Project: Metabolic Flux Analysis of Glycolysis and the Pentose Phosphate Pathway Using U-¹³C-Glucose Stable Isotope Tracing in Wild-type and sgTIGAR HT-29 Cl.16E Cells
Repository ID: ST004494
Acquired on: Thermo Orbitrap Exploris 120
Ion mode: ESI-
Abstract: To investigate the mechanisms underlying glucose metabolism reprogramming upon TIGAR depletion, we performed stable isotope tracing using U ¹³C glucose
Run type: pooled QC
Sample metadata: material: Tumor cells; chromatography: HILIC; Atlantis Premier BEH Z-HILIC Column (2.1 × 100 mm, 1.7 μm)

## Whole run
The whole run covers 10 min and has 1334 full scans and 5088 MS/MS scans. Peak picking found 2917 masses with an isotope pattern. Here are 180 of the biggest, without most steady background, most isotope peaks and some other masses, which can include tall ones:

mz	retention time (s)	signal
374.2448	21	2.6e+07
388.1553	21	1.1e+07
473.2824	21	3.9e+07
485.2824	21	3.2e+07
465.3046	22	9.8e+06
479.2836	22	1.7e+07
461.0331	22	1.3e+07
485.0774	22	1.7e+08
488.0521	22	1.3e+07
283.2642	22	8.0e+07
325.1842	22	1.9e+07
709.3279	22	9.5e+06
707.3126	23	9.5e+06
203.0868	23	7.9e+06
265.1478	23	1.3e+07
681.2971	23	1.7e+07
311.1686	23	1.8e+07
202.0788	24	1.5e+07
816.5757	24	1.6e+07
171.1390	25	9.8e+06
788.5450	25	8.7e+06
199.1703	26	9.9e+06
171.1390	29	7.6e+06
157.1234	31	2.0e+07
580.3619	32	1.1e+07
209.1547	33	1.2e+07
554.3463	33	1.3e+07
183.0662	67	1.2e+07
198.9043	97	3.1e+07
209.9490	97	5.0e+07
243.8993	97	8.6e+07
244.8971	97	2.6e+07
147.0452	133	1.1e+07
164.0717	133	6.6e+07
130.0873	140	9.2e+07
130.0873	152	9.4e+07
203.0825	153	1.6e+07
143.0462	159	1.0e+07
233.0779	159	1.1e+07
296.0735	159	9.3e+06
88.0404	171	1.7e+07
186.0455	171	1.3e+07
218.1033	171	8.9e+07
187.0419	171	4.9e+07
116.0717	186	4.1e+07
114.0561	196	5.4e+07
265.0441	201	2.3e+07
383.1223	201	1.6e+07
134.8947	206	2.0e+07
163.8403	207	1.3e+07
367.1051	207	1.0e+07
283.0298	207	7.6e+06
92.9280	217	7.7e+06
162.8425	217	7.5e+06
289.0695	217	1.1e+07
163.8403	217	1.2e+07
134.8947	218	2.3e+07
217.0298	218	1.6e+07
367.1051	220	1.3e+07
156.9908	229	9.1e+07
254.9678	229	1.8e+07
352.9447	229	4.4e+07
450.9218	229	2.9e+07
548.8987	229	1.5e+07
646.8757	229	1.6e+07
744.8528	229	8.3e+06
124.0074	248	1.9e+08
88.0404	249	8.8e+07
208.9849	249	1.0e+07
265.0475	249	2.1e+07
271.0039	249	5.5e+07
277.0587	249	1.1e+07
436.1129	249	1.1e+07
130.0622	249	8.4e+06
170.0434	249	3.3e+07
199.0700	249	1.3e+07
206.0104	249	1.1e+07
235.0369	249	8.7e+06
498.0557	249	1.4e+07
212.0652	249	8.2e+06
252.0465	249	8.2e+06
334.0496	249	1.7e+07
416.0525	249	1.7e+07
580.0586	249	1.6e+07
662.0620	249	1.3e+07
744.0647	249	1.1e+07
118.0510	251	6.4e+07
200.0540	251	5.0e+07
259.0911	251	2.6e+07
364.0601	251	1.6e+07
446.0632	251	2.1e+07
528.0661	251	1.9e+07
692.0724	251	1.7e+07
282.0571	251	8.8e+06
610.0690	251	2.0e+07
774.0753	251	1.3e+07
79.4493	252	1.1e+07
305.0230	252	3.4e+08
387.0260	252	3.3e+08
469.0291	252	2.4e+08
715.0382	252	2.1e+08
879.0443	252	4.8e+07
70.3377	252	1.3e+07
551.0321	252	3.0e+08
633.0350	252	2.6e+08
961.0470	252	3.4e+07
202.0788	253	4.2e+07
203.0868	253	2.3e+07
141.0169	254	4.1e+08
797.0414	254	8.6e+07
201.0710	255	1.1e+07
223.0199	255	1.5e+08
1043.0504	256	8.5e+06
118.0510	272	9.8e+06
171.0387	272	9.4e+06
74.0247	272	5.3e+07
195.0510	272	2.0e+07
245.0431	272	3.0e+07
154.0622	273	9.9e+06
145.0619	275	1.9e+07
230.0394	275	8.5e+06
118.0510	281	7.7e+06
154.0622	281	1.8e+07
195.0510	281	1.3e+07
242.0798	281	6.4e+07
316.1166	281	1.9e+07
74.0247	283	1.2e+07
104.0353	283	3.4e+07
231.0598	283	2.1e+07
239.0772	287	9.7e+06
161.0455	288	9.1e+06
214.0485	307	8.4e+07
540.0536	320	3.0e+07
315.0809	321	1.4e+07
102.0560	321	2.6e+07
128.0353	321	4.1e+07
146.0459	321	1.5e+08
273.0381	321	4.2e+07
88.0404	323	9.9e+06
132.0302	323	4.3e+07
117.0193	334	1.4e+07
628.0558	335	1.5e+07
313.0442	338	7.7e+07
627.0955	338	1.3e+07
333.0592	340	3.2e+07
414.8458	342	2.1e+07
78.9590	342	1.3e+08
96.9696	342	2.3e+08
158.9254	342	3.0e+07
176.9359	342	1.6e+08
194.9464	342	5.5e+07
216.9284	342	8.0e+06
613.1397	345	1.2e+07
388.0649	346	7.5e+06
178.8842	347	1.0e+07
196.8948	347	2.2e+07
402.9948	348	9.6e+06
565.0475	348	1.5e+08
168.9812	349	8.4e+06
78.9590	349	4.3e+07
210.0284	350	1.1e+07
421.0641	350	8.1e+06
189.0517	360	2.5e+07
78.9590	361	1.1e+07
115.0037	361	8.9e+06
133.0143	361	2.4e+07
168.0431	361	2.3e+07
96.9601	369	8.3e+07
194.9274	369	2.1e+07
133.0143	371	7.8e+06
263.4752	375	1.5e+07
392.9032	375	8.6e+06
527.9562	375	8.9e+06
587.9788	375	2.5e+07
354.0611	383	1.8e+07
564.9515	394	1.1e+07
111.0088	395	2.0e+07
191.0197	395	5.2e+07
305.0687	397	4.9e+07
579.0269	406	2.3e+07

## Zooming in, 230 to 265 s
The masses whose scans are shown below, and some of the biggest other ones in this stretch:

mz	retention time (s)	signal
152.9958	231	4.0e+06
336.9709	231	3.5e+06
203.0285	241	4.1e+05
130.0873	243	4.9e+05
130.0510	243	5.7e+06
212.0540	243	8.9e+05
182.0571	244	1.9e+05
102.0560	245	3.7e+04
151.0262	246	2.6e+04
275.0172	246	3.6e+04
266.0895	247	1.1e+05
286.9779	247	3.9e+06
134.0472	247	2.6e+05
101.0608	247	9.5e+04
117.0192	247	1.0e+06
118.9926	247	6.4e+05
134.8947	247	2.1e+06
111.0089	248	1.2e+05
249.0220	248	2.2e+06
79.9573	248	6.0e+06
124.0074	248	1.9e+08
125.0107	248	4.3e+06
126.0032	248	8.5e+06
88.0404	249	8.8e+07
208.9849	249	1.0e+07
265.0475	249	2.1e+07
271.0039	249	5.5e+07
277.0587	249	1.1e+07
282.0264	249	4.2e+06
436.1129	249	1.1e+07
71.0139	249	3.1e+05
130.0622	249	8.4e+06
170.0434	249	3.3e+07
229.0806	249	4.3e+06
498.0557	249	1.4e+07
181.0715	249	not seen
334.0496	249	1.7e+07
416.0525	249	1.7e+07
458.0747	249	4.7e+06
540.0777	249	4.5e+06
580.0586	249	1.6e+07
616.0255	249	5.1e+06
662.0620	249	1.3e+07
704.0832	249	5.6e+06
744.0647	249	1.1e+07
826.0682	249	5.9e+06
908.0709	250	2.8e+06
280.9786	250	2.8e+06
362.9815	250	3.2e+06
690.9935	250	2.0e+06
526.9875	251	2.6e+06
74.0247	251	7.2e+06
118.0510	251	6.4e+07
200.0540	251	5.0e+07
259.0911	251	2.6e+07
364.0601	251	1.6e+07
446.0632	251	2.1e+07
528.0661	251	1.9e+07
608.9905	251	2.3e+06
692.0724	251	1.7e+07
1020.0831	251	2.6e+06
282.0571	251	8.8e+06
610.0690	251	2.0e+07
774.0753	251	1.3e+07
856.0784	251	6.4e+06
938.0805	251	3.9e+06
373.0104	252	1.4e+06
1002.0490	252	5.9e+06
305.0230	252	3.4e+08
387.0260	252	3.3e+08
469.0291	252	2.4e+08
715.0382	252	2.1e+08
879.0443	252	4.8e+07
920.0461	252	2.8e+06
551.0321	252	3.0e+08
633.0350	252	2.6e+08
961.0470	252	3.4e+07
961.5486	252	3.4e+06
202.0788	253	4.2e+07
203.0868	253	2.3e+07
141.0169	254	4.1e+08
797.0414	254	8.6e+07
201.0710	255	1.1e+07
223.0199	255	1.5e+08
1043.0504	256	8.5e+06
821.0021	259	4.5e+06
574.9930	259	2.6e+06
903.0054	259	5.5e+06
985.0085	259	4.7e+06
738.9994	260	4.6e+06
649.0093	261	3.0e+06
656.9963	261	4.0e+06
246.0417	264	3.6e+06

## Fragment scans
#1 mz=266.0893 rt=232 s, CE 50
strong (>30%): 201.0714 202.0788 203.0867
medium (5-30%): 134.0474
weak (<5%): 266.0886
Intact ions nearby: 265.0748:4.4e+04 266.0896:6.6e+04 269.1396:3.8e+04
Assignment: Best ion formula, uncertain: C10H12N5O4-. Some main peaks are unassigned, so the spectrum may be mixed.

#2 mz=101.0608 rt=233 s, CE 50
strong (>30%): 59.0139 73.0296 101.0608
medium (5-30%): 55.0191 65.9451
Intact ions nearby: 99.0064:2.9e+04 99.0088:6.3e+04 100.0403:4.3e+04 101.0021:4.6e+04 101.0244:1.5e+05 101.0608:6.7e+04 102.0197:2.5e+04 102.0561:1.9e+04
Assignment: Ion C5H9O2-, likely [M-H]- of C5H10O2; structure open.
Candidates for C5H10O2 [M-H]-, with the chance of each:
- Ethyl propionate, CCOC(=O)CC (56%)
- 2-methylbutanoate, CCC(C)C(=O)O (4%)
- something else (40%)
Peaks:
- 55.0191 C3H3O- (loss of C2H6O)
- 59.0139 C2H3O2- (loss of C3H6)
- 73.0296 C3H5O2- (loss of C2H4)
- 101.0608 C5H9O2- (precursor)

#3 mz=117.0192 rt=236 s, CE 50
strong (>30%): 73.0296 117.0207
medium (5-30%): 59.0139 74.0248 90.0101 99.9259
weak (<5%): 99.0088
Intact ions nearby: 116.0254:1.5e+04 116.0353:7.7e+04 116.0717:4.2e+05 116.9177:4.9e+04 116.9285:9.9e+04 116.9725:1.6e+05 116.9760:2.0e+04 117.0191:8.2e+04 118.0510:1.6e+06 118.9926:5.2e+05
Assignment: Ion formula C4H5O4-; adduct and structure open. A better scan would help confirm this. The spectrum may be mixed.
Peaks:
- 59.0139 C2H3O2- (loss of C2H2O2)
- 73.0296 C3H5O2- (loss of CO2)
- 99.0088 C4H3O3- (loss of H2O)
- 117.0207 C4H5O4- (precursor)

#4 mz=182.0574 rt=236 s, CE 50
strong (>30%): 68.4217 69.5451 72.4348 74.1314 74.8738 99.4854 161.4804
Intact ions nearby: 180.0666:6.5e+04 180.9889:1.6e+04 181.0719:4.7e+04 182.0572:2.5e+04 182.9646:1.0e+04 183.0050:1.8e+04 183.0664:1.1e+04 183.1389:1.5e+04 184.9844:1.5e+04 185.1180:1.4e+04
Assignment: Best ion formula, uncertain: C7H8N3O3-. A better scan would help confirm this. Some main peaks are unassigned, so the spectrum may be mixed.

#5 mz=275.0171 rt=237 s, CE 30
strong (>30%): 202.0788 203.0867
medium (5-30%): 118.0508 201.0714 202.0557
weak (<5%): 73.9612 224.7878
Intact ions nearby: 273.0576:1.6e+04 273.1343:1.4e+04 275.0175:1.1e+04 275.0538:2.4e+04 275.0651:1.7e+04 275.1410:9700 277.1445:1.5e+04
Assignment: Ion formula C6H12O10P-; adduct and structure open. Some main peaks are unassigned, so the spectrum may be mixed. The spectrum may be mixed.

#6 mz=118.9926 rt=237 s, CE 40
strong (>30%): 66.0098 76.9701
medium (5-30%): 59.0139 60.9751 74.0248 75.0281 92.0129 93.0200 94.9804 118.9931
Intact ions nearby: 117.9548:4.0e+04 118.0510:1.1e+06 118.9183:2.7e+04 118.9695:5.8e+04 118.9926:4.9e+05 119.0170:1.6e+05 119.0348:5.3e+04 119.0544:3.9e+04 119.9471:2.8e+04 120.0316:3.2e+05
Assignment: By mass alone: 59.0139 C2H3O2-.

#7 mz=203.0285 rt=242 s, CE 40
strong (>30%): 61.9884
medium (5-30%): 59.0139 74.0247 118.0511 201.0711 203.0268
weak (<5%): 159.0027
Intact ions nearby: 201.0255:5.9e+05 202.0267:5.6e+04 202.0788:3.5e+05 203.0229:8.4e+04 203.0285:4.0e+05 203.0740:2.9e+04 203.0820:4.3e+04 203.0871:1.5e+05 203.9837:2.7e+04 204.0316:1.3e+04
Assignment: By mass alone: 74.0247 C2H4NO2-.

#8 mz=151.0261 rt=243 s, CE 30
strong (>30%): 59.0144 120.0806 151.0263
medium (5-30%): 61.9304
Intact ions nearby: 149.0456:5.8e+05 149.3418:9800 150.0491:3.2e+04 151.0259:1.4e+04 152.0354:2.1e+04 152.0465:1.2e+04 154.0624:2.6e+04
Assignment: Best ion formula, uncertain: C5H3N4O2-.

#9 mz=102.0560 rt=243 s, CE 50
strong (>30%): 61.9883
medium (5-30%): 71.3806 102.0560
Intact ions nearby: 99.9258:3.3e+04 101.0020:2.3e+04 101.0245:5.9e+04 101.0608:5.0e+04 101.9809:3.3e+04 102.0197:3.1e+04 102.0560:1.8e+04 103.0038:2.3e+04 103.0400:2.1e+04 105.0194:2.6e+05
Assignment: Ion formula C4H8NO2-; adduct and structure open. A better scan would help confirm this. Some main peaks are unassigned, so the spectrum may be mixed. The spectrum may be mixed.

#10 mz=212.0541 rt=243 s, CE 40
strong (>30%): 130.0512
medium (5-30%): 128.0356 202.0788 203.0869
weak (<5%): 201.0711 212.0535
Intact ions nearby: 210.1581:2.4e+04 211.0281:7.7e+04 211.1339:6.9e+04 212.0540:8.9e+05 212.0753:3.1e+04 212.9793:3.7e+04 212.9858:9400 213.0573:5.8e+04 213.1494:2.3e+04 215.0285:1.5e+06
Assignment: Ion C7H11NNaO5-, likely [M+Na-2H]- of C7H13NO5; structure open. Likely class: Carboxylic acids and derivatives. Another ion of the same compound would help confirm this.
Peaks:
- 128.0356 C5H6NO3- (loss of C2H5NaO2)
- 130.0512 C5H8NO3- (loss of C2H3NaO2)
- 212.0535 C7H11NNaO5- (precursor)

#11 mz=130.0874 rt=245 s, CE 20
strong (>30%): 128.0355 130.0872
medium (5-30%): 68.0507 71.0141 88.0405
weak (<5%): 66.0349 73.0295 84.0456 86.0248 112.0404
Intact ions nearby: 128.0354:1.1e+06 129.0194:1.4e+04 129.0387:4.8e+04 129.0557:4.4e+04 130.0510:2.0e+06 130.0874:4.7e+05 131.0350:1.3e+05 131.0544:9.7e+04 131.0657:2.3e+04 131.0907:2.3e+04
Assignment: Ion C6H12NO2-, likely [M-H]- of C6H13NO2; structure open. The spectrum may be mixed.

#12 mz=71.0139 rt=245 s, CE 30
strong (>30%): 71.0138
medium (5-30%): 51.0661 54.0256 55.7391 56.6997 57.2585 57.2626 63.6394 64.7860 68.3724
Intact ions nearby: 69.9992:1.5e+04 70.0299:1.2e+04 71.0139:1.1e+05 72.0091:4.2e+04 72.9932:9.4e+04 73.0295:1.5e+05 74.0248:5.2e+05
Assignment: Best ion formula, uncertain: C3H3O2-. May be an in-source fragment.

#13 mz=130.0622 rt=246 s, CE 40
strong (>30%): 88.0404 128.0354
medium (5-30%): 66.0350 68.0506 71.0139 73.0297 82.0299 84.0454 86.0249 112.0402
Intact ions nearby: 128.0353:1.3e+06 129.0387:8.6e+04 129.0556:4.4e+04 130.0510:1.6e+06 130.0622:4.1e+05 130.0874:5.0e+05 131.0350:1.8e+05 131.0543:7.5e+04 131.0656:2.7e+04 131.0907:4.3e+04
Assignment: Ion C4H8N3O2-, likely [M-H]- of C4H9N3O2; structure open. The spectrum may be mixed.

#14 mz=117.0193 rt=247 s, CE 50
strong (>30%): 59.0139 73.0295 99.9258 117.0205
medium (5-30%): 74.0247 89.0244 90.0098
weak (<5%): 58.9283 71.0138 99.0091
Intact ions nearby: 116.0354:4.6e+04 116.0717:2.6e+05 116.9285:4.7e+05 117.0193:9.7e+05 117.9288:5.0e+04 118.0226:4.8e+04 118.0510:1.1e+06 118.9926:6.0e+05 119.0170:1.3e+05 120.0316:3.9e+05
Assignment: Ion formula C4H5O4-; adduct and structure open.
Peaks:
- 59.0139 C2H3O2- (loss of C2H2O2)
- 71.0138 C3H3O2- (loss of CH2O2)
- 73.0295 C3H5O2- (loss of CO2)
- 89.0244 C3H5O3- (loss of CO)
- 99.0091 C4H3O3- (loss of H2O)
- 117.0205 C4H5O4- (precursor)

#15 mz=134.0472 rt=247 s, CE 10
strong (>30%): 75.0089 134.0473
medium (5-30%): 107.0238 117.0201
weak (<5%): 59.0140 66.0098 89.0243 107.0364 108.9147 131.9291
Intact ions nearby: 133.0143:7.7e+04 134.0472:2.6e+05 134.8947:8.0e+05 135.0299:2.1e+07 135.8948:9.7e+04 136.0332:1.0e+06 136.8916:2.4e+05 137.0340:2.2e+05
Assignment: Ion formula C5H4N5-; adduct and structure open.

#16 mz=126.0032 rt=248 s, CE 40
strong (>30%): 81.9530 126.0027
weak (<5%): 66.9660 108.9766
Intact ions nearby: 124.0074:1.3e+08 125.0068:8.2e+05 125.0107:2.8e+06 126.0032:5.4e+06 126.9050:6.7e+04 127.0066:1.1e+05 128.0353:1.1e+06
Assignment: Reads as inorganic or metal-containing ion.

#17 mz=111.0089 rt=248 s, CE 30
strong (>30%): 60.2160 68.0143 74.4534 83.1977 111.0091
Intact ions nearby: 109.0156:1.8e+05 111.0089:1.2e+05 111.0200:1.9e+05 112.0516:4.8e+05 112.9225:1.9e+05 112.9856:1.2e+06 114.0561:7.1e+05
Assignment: Ion formula C5H3O3-; adduct and structure open. May be an in-source fragment. The spectrum may be mixed.

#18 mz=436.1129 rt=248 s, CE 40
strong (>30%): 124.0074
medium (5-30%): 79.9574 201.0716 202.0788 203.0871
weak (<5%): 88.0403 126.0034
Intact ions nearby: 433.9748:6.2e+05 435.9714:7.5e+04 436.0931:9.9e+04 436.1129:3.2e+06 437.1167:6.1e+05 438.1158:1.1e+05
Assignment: Candidate ion formulas, none certain: C23H19FN3O3S-, score 0.56. The first would be C23H20FN3O3S as [M-H]-.

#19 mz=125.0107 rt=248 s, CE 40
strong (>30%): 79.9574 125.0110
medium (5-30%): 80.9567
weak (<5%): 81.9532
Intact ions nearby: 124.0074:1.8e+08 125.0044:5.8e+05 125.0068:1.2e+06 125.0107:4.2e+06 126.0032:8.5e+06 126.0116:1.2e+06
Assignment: C2H7NO3S, seen as [M-H]-; assigned to Taurine, NCCS(=O)(=O)O. The selected precursor is its M+1 isotope peak.

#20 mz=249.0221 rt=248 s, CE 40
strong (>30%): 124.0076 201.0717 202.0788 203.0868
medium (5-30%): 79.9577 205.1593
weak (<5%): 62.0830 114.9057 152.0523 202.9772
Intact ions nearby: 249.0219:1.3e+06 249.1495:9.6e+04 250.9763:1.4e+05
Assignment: Ion formula C4H13N2O6S2-; adduct and structure open. Another ion of the same compound would help confirm this. Some main peaks are unassigned, so the spectrum may be mixed.

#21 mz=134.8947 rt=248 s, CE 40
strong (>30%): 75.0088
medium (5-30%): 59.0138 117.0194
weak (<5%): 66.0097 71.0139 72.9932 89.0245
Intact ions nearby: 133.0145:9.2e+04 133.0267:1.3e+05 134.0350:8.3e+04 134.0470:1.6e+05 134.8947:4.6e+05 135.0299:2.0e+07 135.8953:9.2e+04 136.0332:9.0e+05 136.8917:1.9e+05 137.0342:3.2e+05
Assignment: No confident match or formula. The spectrum may be mixed.

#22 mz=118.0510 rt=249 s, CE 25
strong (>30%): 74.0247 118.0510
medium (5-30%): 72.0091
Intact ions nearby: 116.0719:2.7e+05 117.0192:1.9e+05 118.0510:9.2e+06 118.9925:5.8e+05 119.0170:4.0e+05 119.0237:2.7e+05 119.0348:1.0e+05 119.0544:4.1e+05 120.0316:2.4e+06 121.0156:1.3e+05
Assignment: Likely threonine, CC(O)C(N)C(=O)O (C4H9NO3, [M-H]-). Likely class: Carboxylic acids and derivatives.
Candidates for C4H9NO3 [M-H]-, with the chance of each:
- threonine, CC(O)C(N)C(=O)O (80%)
- 1-amino-1,3-dihydroxybutan-2-one, CC(O)C(=O)C(N)O (4%)
- something else (16%)
Peaks:
- 72.0091 C2H2NO2- (loss of C2H6O)
- 74.0247 C2H4NO2- glycinate
- 118.0510 C4H8NO3- (precursor)

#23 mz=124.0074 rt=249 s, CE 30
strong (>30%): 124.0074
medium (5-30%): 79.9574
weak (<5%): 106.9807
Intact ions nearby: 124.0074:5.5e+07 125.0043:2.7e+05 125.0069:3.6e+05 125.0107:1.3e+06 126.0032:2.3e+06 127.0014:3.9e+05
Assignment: C2H7NO3S, seen as [M-H]-; assigned to Taurine, NCCS(=O)(=O)O. Likely class: Organic sulfonic acids and derivatives.
Candidates for C2H7NO3S [M-H]-, with the chance of each:
- Taurine, NCCS(=O)(=O)O (97%)
- something else (3%)
Peaks:
- 106.9807 C2H3O3S- (loss of NH3)
- 124.0074 C2H6NO3S- (precursor)

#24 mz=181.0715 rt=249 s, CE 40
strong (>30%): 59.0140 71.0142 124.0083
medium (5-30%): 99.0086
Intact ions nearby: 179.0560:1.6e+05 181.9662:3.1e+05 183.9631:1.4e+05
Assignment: Ion C6H13O6-, likely [M-H]- of C6H14O6; structure open.
Peaks:
- 59.0140 C2H3O2- (loss of C4H10O4)
- 71.0142 C3H3O2-
- 99.0086 C4H3O3-

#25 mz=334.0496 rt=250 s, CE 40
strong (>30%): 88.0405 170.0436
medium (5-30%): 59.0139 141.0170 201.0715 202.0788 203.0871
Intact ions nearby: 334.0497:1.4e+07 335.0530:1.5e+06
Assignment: By mass alone: 88.0405 C3H6NO2-, 59.0139 C2H3O2-.

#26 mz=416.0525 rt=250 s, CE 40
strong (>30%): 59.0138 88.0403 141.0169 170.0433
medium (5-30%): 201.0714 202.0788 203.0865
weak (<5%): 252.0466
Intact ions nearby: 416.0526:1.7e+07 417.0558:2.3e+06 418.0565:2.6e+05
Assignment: By mass alone: 88.0403 C3H6NO2-, 59.0138 C2H3O2-. Candidate ion formulas, none certain: C16H13F3N3O5S-, score 0.15.

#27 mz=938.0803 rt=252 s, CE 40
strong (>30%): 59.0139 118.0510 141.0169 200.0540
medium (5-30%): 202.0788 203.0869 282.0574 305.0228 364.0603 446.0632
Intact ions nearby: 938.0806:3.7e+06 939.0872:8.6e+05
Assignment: By mass alone: 118.0510 C4H8NO3-, 59.0139 C2H3O2-.

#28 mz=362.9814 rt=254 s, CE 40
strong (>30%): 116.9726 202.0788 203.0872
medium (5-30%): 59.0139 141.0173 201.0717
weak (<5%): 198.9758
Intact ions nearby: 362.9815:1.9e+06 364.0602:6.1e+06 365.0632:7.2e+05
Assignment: Likely salt cluster ion: C8H12O8ClNa4-.

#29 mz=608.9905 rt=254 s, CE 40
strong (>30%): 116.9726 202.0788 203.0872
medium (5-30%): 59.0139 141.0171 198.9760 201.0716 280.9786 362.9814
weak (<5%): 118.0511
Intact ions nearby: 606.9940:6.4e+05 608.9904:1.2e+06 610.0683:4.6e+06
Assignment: Likely salt cluster ion: C14H21O14ClNa7-.

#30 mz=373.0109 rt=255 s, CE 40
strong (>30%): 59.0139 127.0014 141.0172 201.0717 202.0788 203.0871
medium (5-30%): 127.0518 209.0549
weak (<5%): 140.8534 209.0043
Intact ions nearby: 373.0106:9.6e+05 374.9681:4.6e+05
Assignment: By mass alone: 127.0518 C5H7N2O2-, 59.0139 C2H3O2-.

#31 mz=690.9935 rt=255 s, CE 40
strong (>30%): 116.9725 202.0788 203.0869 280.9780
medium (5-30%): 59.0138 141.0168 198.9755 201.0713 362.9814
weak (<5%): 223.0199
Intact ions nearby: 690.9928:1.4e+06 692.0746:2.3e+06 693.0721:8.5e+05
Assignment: Likely salt cluster ion: C16H24O16ClNa8-.

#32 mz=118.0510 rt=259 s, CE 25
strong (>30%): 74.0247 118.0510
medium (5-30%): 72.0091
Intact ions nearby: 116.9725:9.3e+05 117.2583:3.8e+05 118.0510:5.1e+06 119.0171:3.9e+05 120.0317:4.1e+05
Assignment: Likely threonine, CC(O)C(N)C(=O)O (C4H9NO3, [M-H]-). Likely class: Carboxylic acids and derivatives.
Candidates for C4H9NO3 [M-H]-, with the chance of each:
- threonine, CC(O)C(N)C(=O)O (80%)
- 1-amino-1,3-dihydroxybutan-2-one, CC(O)C(=O)C(N)O (4%)
- something else (16%)
Peaks:
- 72.0091 C2H2NO2- (loss of C2H6O)
- 74.0247 C2H4NO2- glycinate
- 118.0510 C4H8NO3- (precursor)

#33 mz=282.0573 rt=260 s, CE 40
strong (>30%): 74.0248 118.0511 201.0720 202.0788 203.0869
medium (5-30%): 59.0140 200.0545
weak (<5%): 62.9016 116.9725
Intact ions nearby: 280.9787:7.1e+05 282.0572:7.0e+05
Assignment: By mass alone: 74.0248 C2H4NO2-, 59.0140 C2H3O2-.

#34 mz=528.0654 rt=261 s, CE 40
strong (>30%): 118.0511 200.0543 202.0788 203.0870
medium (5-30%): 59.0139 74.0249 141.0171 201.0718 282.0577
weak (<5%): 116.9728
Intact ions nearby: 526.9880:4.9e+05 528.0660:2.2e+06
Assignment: By mass alone: 118.0511 C4H8NO3-, 74.0249 C2H4NO2-, 59.0139 C2H3O2-.

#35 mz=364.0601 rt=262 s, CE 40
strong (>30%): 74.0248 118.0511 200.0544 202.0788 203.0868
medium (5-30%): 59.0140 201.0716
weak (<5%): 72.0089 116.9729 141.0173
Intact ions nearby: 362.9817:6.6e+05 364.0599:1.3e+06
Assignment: By mass alone: 118.0511 C4H8NO3-, 74.0248 C2H4NO2-, 59.0140 C2H3O2-.

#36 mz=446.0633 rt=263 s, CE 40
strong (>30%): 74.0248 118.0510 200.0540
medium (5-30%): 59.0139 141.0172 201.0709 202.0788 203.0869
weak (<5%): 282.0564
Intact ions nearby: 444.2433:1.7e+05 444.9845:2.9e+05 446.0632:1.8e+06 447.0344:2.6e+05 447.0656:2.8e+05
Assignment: By mass alone: 118.0510 C4H8NO3-, 74.0248 C2H4NO2-, 59.0139 C2H3O2-.

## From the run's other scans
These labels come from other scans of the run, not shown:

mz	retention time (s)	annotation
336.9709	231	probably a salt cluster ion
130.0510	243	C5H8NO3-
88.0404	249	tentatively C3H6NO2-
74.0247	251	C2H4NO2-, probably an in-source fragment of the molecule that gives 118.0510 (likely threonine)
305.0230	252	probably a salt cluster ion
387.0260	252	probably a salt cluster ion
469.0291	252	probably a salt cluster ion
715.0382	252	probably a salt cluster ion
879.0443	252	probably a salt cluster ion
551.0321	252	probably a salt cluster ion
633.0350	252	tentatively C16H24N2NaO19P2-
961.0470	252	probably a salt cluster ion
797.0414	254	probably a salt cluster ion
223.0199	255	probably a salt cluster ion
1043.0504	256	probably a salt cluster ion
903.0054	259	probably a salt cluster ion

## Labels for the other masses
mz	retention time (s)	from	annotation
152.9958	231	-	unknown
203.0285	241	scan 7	unknown
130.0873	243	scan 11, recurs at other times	probably C6H13NO2 [M-H]- (the spectrum may be mixed) (perhaps background, or a peak's tail)
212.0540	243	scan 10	probably C7H13NO5 [M+Na-2H]-
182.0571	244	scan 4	tentatively C7H8N3O3- (the spectrum may be mixed)
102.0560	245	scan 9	probably C4H8NO2- (the spectrum may be mixed)
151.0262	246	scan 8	tentatively C5H3N4O2-
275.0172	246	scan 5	probably C6H12O10P- (the spectrum may be mixed)
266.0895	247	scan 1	tentatively C10H12N5O4- (the spectrum may be mixed)
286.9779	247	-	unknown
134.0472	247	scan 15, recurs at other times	probably C5H4N5- (perhaps background, or a peak's tail)
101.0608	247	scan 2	probably C5H10O2 [M-H]-
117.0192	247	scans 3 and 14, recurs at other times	probably C4H5O4- (the spectrum may be mixed) (perhaps background, or a peak's tail)
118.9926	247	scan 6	unknown
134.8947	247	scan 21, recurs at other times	unknown (perhaps background, or a peak's tail)
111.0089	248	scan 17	probably C5H3O3- (the spectrum may be mixed)
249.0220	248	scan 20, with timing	probably [2M-H]- of the molecule that gives 124.0074 (Taurine)
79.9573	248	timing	probably an in-source fragment of the molecule that gives 124.0074 (Taurine)
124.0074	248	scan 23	Taurine, C2H7NO3S [M-H]-
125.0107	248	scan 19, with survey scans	probably an isotope peak of 124.0074
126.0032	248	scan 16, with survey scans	probably an isotope peak of 124.0074
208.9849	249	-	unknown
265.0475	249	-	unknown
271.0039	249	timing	probably [2M+Na-2H]- of the molecule that gives 124.0074 (Taurine)
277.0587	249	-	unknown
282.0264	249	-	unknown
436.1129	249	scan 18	unknown
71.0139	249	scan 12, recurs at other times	tentatively C3H3O2- (perhaps background, or a peak's tail)
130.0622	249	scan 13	probably C4H9N3O2 [M-H]- (the spectrum may be mixed)
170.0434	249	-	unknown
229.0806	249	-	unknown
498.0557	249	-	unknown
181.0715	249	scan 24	probably C6H14O6 [M-H]- (not in the survey scan, so doubtful)
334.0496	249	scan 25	unknown
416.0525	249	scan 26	unknown
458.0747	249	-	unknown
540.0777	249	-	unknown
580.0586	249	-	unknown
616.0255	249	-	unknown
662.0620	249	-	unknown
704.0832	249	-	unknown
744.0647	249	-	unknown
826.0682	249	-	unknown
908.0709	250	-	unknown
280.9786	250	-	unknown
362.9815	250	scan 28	probably a salt cluster ion
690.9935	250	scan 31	probably a salt cluster ion
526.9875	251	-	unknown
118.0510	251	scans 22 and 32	likely threonine, C4H9NO3 [M-H]-
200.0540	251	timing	probably [M-H+CH3COONa]- of the molecule that gives 118.0510 (likely threonine)
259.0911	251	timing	probably [2M+Na-2H]- of the molecule that gives 118.0510 (likely threonine)
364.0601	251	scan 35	unknown
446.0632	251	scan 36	unknown
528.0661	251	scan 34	unknown
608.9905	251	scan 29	probably a salt cluster ion
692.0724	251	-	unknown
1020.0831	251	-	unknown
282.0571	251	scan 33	unknown
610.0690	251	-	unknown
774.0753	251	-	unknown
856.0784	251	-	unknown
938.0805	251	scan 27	unknown
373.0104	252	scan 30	unknown
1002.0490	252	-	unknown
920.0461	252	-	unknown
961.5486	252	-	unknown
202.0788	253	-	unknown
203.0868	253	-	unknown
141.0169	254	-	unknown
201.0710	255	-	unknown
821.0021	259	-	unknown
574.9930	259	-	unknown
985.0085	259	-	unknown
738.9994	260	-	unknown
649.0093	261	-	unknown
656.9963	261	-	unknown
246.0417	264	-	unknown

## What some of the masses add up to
- At 248 s, 4 masses probably come from one molecule, Taurine (C2H7NO3S): 124.0074 [M-H]-, 249.0220 [2M-H]-, 271.0039 [2M+Na-2H]- and 79.9573 fragment.
- At 251 s, 4 masses probably come from one molecule, likely threonine (C4H9NO3): 118.0510 [M-H]-, 200.0540 [M-H+CH3COONa]-, 259.0911 [2M+Na-2H]- and 74.0247 fragment.